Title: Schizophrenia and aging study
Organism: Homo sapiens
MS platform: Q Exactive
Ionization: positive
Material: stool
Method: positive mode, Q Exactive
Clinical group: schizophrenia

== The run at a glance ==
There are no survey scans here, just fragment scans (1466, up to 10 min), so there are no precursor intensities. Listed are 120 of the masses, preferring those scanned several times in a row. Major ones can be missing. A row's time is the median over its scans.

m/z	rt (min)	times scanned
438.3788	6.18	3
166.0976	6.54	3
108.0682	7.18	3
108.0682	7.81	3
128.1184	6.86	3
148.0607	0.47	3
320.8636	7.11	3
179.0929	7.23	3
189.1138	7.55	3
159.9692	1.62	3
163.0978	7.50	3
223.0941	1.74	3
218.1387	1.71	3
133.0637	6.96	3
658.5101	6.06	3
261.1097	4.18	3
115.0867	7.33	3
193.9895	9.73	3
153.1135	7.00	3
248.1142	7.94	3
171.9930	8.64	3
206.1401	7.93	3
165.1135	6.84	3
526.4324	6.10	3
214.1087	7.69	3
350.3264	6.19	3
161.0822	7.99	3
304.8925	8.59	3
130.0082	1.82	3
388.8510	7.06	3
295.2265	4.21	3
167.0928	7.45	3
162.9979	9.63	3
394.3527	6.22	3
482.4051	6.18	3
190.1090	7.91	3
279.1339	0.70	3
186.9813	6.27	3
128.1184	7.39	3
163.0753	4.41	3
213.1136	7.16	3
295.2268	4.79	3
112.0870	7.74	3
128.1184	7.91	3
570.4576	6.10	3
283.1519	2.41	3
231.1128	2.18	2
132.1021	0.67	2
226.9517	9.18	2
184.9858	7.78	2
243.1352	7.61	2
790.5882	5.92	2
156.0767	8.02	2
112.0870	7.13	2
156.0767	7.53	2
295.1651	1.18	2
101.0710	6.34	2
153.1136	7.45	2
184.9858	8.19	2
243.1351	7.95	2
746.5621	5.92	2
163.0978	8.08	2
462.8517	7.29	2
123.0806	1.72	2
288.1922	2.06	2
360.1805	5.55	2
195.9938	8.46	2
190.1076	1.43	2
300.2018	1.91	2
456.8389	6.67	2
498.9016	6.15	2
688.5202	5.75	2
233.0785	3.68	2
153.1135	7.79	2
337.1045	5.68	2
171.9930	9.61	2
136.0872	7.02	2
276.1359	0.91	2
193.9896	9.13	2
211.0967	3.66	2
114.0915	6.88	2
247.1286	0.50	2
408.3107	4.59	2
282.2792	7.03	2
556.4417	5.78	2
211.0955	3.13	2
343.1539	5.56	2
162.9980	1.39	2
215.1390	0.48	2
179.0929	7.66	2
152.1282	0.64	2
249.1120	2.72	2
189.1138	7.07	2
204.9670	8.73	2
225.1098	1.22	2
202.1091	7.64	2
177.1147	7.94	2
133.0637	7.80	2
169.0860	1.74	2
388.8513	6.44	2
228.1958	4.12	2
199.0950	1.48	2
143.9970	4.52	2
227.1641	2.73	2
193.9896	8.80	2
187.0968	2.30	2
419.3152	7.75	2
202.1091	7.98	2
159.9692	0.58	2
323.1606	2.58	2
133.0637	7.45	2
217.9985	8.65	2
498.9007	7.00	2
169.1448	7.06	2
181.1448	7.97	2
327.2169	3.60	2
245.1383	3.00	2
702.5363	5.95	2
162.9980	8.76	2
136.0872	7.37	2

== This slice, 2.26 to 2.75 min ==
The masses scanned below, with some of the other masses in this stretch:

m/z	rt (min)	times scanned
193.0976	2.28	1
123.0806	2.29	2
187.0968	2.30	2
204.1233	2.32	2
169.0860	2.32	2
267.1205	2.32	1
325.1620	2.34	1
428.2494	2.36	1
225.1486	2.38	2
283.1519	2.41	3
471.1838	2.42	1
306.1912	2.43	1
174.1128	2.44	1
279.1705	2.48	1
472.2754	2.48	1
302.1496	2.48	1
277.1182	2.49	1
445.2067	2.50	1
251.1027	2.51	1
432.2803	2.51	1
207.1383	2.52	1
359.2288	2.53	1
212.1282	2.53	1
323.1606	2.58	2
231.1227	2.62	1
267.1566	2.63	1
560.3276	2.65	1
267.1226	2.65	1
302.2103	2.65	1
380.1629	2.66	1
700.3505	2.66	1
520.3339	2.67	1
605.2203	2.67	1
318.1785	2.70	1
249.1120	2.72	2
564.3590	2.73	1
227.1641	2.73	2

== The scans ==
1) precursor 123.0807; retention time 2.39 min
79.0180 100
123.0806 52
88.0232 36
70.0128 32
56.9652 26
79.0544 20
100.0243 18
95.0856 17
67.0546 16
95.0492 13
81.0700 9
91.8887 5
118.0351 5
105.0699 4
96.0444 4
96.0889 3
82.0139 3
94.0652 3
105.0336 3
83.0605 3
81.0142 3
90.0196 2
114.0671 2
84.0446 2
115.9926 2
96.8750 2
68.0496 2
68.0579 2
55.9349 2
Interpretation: Likely formula C8H10O ([M+H]+, ion C8H11O+). Estimated probability 0.95.
Peaks: 123.0806 C8H11O+ precursor; 95.0856 C7H11+; 95.0492 C6H7O+; 81.0700 C6H9+; 79.0544 C6H7+; 79.0180 C5H3O+; 67.0546 C5H7+

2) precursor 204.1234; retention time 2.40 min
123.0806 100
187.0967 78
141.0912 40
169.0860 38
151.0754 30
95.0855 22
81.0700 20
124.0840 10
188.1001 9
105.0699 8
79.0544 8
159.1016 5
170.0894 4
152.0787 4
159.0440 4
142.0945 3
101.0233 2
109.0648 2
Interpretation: Likely formula C9H14O4 ([M+NH4]+, ion C9H18NO4+). Estimated probability 0.98.
Peaks: 187.0967 C9H15O4+; 169.0860 C9H13O3+; 159.1016 C8H15O3+; 151.0754 C9H11O2+; 141.0912 C8H13O2+; 123.0806 C8H11O+; 105.0699 C8H9+; 95.0855 C7H11+; 81.0700 C6H9+; 79.0544 C6H7+

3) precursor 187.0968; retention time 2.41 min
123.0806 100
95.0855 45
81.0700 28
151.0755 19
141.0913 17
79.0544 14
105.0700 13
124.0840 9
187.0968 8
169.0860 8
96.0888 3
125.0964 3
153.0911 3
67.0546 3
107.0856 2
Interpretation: Appears at about the same time as scan 2, and together they fit one molecule, C9H14O4, as [M+NH4]+ there and [M+H]+ here. That would make the ion C9H15O4+.
Peaks: 187.0968 C9H15O4+ precursor; 169.0860 C9H13O3+; 151.0755 C9H11O2+; 141.0913 C8H13O2+; 123.0806 C8H11O+; 105.0700 C8H9+; 95.0855 C7H11+; 81.0700 C6H9+; 79.0544 C6H7+

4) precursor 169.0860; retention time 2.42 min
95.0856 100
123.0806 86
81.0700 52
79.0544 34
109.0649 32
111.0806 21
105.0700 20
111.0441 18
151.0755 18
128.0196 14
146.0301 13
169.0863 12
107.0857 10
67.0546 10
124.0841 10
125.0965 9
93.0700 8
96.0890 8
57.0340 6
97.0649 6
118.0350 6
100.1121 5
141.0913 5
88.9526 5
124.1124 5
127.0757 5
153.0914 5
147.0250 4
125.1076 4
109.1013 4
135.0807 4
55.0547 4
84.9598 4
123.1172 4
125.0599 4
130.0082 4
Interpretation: Appears at about the same time as scan 2, and together they fit one molecule, C9H14O4, as [M+NH4]+ there and [M+H-H2O]+ here. That would make the ion C9H13O3+.
Peaks: 169.0863 C9H13O3+ precursor; 151.0755 C9H11O2+; 141.0913 C8H13O2+; 127.0757 C7H11O2+; 125.0965 C8H13O+; 123.0806 C8H11O+; 111.0806 C7H11O+; 111.0441 C6H7O2+; 109.0649 C7H9O+; 107.0857 C8H11+; 105.0700 C8H9+; 97.0649 C6H9O+; 95.0856 C7H11+; 93.0700 C7H9+; 81.0700 C6H9+; 79.0544 C6H7+; 67.0546 C5H7+; 57.0340 C3H5O+

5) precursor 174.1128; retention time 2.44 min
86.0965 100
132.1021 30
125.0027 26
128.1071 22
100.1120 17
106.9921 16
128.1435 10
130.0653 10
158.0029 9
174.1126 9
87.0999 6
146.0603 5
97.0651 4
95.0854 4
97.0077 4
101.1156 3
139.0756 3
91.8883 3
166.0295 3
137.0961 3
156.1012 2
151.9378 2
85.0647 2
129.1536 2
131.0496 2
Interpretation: Likely formula C8H15NO3 ([M+H]+, ion C8H16NO3+). Estimated probability 0.98. Likely class: Carboxylic acids and derivatives.
Structure candidates for C8H15NO3 [M+H]+, most likely first: N-acetyl-l-leucine, CC(=O)NC(CC(C)C)C(=O)O 44%; N-Acetyl-allo-isoleucine, CCC(C)C(NC(C)=O)C(=O)O 7%; N-acetyl-d-norleucine, CCCCC(NC(C)=O)C(=O)O 6%; none of these 43%
Peaks: 174.1126 C8H16NO3+ precursor; 132.1021 C6H14NO2+; 128.1071 C7H14NO+; 100.1120 C6H14N+; 97.0651 C6H9O+; 86.0965 C5H12N+

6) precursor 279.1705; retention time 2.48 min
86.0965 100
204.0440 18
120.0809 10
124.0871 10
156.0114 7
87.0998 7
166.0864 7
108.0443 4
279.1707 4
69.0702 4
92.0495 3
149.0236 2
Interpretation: Likely formula C15H22N2O3 ([M+H]+, ion C15H23N2O3+). Estimated probability 0.98. Likely class: Carboxylic acids and derivatives.
Structure candidates for C15H22N2O3 [M+H]+, most likely first: H-Ile-Phe, CCC(C)C(N)C(=O)NC(Cc1ccccc1)C(=O)O 16%; H-Leu-Phe-OH, CC(C)CC(N)C(=O)NC(Cc1ccccc1)C(=O)O 12%; none of these 72%
Peaks: 279.1707 C15H23N2O3+ precursor; 166.0864 C9H12NO2+; 120.0809 C8H10N+; 108.0443 C6H6NO+; 86.0965 C5H12N+

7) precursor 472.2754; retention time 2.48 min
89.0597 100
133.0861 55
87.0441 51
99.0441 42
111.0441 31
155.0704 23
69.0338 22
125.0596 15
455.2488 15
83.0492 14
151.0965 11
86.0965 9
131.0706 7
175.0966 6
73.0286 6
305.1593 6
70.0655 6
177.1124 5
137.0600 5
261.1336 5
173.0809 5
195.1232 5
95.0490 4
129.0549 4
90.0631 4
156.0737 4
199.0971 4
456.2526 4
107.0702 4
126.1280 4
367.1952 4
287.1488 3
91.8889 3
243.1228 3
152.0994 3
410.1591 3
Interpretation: Likely formula C20H38O11 ([M+NH4]+, ion C20H42NO11+). Estimated probability 0.97.
Structure candidates for C20H38O11 [M+NH4]+, most likely first: OCCOCCOCCOCCOC1COC2C(OCCOCCOCCO)COC12 (in silico) 12%; OCCOCCOCCOCCOC=COC=COCCOCCOCCOCCO (in silico) 3%; none of these 85%
Peaks: 455.2488 C20H39O11+; 195.1232 C8H19O5+; 177.1124 C8H17O4+; 175.0966 C8H15O4+; 173.0809 C8H13O4+; 155.0704 C8H11O3+; 151.0965 C6H15O4+; 137.0600 C8H9O2+; 133.0861 C6H13O3+; 131.0706 C6H11O3+; 129.0549 C6H9O3+; 125.0596 C7H9O2+; 111.0441 C6H7O2+; 99.0441 C5H7O2+; 95.0490 C6H7O+; 89.0597 C4H9O2+; 87.0441 C4H7O2+; 83.0492 C5H7O+; 73.0286 C3H5O2+; 69.0338 C4H5O+

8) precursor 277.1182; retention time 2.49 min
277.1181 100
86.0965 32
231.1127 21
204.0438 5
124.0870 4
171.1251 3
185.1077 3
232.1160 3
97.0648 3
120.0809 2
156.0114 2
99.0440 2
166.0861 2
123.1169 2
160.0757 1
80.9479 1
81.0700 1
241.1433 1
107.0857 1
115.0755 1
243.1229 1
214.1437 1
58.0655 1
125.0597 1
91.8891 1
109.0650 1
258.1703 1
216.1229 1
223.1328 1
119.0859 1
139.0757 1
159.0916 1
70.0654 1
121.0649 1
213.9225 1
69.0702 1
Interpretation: Likely formula C14H16N2O4 ([M+H]+, ion C14H17N2O4+). Estimated probability 0.78.
Peaks: 277.1181 C14H17N2O4+ precursor; 231.1127 C13H15N2O2+; 185.1077 C12H13N2+; 166.0861 C9H12NO2+; 160.0757 C10H10NO+; 120.0809 C8H10N+; 99.0440 C5H7O2+; 97.0648 C6H9O+; 86.0965 C5H12N+

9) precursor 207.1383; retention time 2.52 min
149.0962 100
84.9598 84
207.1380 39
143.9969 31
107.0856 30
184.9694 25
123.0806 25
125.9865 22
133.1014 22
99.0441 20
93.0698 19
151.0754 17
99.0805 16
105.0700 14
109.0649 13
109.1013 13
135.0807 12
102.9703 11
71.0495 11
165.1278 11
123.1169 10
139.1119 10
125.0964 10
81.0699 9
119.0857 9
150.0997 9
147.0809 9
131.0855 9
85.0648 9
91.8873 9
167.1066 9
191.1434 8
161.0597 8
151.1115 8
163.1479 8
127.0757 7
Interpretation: The ion is C13H19O2+. Estimated probability 0.99.
Peaks: 207.1380 C13H19O2+ precursor; 167.1066 C10H15O2+; 165.1278 C11H17O+; 163.1479 C12H19+; 151.1115 C10H15O+; 151.0754 C9H11O2+; 149.0962 C10H13O+; 147.0809 C10H11O+; 139.1119 C9H15O+; 135.0807 C9H11O+; 133.1014 C10H13+; 131.0855 C10H11+; 127.0757 C7H11O2+; 125.0964 C8H13O+; 123.1169 C9H15+; 123.0806 C8H11O+; 119.0857 C9H11+; 109.1013 C8H13+; 109.0649 C7H9O+; 107.0856 C8H11+; 105.0700 C8H9+; 99.0805 C6H11O+; 99.0441 C5H7O2+; 93.0698 C7H9+; 85.0648 C5H9O+; 81.0699 C6H9+; 71.0495 C4H7O+

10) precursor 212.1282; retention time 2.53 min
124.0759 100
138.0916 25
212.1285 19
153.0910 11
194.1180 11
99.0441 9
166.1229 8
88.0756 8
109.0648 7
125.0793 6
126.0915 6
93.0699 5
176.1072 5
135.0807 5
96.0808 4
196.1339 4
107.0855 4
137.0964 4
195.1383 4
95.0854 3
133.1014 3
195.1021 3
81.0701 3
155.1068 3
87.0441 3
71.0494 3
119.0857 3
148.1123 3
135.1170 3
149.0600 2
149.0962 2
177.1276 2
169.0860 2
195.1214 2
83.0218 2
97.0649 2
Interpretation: The ion is C11H18NO3+. Estimated probability 0.99.
Peaks: 212.1285 C11H18NO3+ precursor; 194.1180 C11H16NO2+; 176.1072 C11H14NO+; 166.1229 C10H16NO+; 153.0910 C9H13O2+; 138.0916 C8H12NO+; 135.0807 C9H11O+; 126.0915 C7H12NO+; 124.0759 C7H10NO+; 109.0648 C7H9O+; 99.0441 C5H7O2+; 96.0808 C6H10N+; 93.0699 C7H9+; 88.0756 C4H10NO+

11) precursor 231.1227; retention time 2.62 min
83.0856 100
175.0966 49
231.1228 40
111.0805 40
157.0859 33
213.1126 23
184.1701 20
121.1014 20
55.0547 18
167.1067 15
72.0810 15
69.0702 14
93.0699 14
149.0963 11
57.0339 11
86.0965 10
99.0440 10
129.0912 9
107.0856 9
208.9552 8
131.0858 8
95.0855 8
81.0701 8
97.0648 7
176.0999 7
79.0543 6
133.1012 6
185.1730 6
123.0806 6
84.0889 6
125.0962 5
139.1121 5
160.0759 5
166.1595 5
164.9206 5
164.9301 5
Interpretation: The ion is best explained as C11H19O5+.
Peaks: 231.1228 C11H19O5+ precursor; 213.1126 C11H17O4+; 175.0966 C8H15O4+; 167.1067 C10H15O2+; 157.0859 C8H13O3+; 149.0963 C10H13O+; 139.1121 C9H15O+; 133.1012 C10H13+; 131.0858 C10H11+; 129.0912 C7H13O2+; 125.0962 C8H13O+; 123.0806 C8H11O+; 121.1014 C9H13+; 111.0805 C7H11O+; 107.0856 C8H11+; 99.0440 C5H7O2+; 97.0648 C6H9O+; 95.0855 C7H11+; 93.0699 C7H9+; 83.0856 C6H11+; 81.0701 C6H9+; 79.0543 C6H7+; 69.0702 C5H9+; 57.0339 C3H5O+; 55.0547 C4H7+

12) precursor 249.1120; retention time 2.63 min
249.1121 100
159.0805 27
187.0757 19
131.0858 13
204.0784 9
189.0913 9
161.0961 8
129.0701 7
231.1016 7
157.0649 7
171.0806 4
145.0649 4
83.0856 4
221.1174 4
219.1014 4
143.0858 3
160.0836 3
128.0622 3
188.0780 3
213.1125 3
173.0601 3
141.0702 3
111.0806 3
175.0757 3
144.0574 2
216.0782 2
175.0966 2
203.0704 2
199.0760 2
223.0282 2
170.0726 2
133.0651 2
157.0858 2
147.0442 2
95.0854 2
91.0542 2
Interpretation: The ion is C14H17O4+. Estimated probability 1.00.
Peaks: 249.1121 C14H17O4+ precursor; 231.1016 C14H15O3+; 221.1174 C13H17O3+; 219.1014 C13H15O3+; 204.0784 C12H12O3+•; 203.0704 C12H11O3+; 199.0760 C13H11O2+; 189.0913 C12H13O2+; 187.0757 C12H11O2+; 175.0757 C11H11O2+; 173.0601 C11H9O2+; 171.0806 C12H11O+; 161.0961 C11H13O+; 159.0805 C11H11O+; 157.0858 C8H13O3+; 157.0649 C11H9O+; 147.0442 C9H7O2+; 145.0649 C10H9O+; 143.0858 C11H11+; 141.0702 C11H9+; 133.0651 C9H9O+; 131.0858 C10H11+; 129.0701 C10H9+; 128.0622 C10H8+•; 111.0806 C7H11O+; 95.0854 C7H11+; 91.0542 C7H7+; 83.0856 C6H11+

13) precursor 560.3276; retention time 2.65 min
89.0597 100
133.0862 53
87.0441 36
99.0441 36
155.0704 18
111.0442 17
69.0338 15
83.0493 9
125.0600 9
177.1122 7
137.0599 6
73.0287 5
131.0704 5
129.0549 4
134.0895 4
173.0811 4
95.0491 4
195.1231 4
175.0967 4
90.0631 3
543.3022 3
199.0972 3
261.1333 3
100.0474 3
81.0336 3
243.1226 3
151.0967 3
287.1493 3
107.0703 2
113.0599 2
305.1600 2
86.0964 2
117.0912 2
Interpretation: Likely formula C24H46O13 ([M+NH4]+, ion C24H50NO13+). Estimated probability 0.98.
Peaks: 177.1122 C8H17O4+; 155.0704 C8H11O3+; 137.0599 C8H9O2+; 133.0862 C6H13O3+; 131.0704 C6H11O3+; 129.0549 C6H9O3+; 125.0600 C7H9O2+; 111.0442 C6H7O2+; 99.0441 C5H7O2+; 89.0597 C4H9O2+; 87.0441 C4H7O2+; 83.0493 C5H7O+; 73.0287 C3H5O2+; 69.0338 C4H5O+

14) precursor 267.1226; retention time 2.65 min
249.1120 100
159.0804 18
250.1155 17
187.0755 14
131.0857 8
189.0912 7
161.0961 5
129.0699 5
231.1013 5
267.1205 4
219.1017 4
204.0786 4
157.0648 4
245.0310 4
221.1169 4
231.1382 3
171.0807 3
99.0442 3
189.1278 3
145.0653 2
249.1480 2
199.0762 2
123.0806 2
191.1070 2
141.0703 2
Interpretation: Likely formula C14H18O5 ([M+H]+, ion C14H19O5+). Estimated probability 0.95.
Peaks: 267.1205 C14H19O5+ precursor; 249.1120 C14H17O4+; 231.1013 C14H15O3+; 219.1017 C13H15O3+; 189.0912 C12H13O2+; 187.0755 C12H11O2+; 161.0961 C11H13O+; 159.0804 C11H11O+; 131.0857 C10H11+; 129.0699 C10H9+

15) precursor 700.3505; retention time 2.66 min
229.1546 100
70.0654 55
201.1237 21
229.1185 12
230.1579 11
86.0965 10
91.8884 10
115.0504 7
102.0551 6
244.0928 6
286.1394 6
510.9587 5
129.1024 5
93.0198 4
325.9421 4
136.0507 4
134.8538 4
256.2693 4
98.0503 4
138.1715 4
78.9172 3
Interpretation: Likely formula C30H49N7O12 ([M+H]+, ion C30H50N7O12+). Estimated probability 0.93.
Peaks: 286.1394 C12H20N3O5+; 244.0928 C9H14N3O5+; 229.1546 C11H21N2O3+; 229.1185 C10H17N2O4+; 201.1237 C9H17N2O3+; 136.0507 C6H6N3O+; 129.1024 C6H13N2O+; 115.0504 C4H7N2O2+; 102.0551 C4H8NO2+; 86.0965 C5H12N+; 70.0654 C4H8N+

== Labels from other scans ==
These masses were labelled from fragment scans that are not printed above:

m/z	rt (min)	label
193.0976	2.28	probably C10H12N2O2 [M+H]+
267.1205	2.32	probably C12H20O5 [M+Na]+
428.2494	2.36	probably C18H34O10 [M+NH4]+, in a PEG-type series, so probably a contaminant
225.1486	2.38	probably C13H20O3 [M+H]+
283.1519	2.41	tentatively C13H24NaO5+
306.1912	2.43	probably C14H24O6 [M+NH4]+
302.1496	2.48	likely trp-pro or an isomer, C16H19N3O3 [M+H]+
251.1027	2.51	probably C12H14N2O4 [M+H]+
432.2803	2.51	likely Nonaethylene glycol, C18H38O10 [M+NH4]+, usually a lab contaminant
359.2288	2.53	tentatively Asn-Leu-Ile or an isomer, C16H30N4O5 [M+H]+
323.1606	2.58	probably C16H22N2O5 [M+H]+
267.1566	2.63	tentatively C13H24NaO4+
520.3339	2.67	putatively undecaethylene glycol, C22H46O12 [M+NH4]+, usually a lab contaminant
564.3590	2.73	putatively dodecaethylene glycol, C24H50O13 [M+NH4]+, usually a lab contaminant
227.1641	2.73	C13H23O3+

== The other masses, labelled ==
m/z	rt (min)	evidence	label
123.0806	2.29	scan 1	probably C8H10O [M+H]+
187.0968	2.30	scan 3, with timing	probably [M+H]+ of the molecule that gives 204.1233 (C9H14O4)
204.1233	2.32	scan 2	probably C9H14O4 [M+NH4]+
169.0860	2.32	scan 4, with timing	probably [M+H-H2O]+ of the molecule that gives 204.1233 (C9H14O4)
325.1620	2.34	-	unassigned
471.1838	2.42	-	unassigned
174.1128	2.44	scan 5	probably C8H15NO3 [M+H]+
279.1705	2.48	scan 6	probably C15H22N2O3 [M+H]+
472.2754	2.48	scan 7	probably C20H38O11 [M+NH4]+, in a PEG-type series, so probably a contaminant
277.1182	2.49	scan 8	probably C14H16N2O4 [M+H]+
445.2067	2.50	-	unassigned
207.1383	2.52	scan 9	C13H19O2+
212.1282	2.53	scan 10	C11H18NO3+
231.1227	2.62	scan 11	C11H19O5+
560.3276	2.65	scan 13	probably C24H46O13 [M+NH4]+, in a PEG-type series, so probably a contaminant
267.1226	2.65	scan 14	probably C14H18O5 [M+H]+
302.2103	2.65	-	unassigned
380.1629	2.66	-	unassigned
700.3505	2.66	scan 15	probably C30H49N7O12 [M+H]+
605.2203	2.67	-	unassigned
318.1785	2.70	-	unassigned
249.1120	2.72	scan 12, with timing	probably [M+H-H2O]+ of the molecule that gives 267.1226 (C14H18O5)

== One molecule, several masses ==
- At 2.32 min, 3 masses probably come from one molecule, C9H14O4: 204.1233 [M+NH4]+, 187.0968 [M+H]+ and 169.0860 [M+H-H2O]+.
- At 2.65 min, 2 masses probably come from one molecule, C14H18O5: 267.1226 [M+H]+ and 249.1120 [M+H-H2O]+.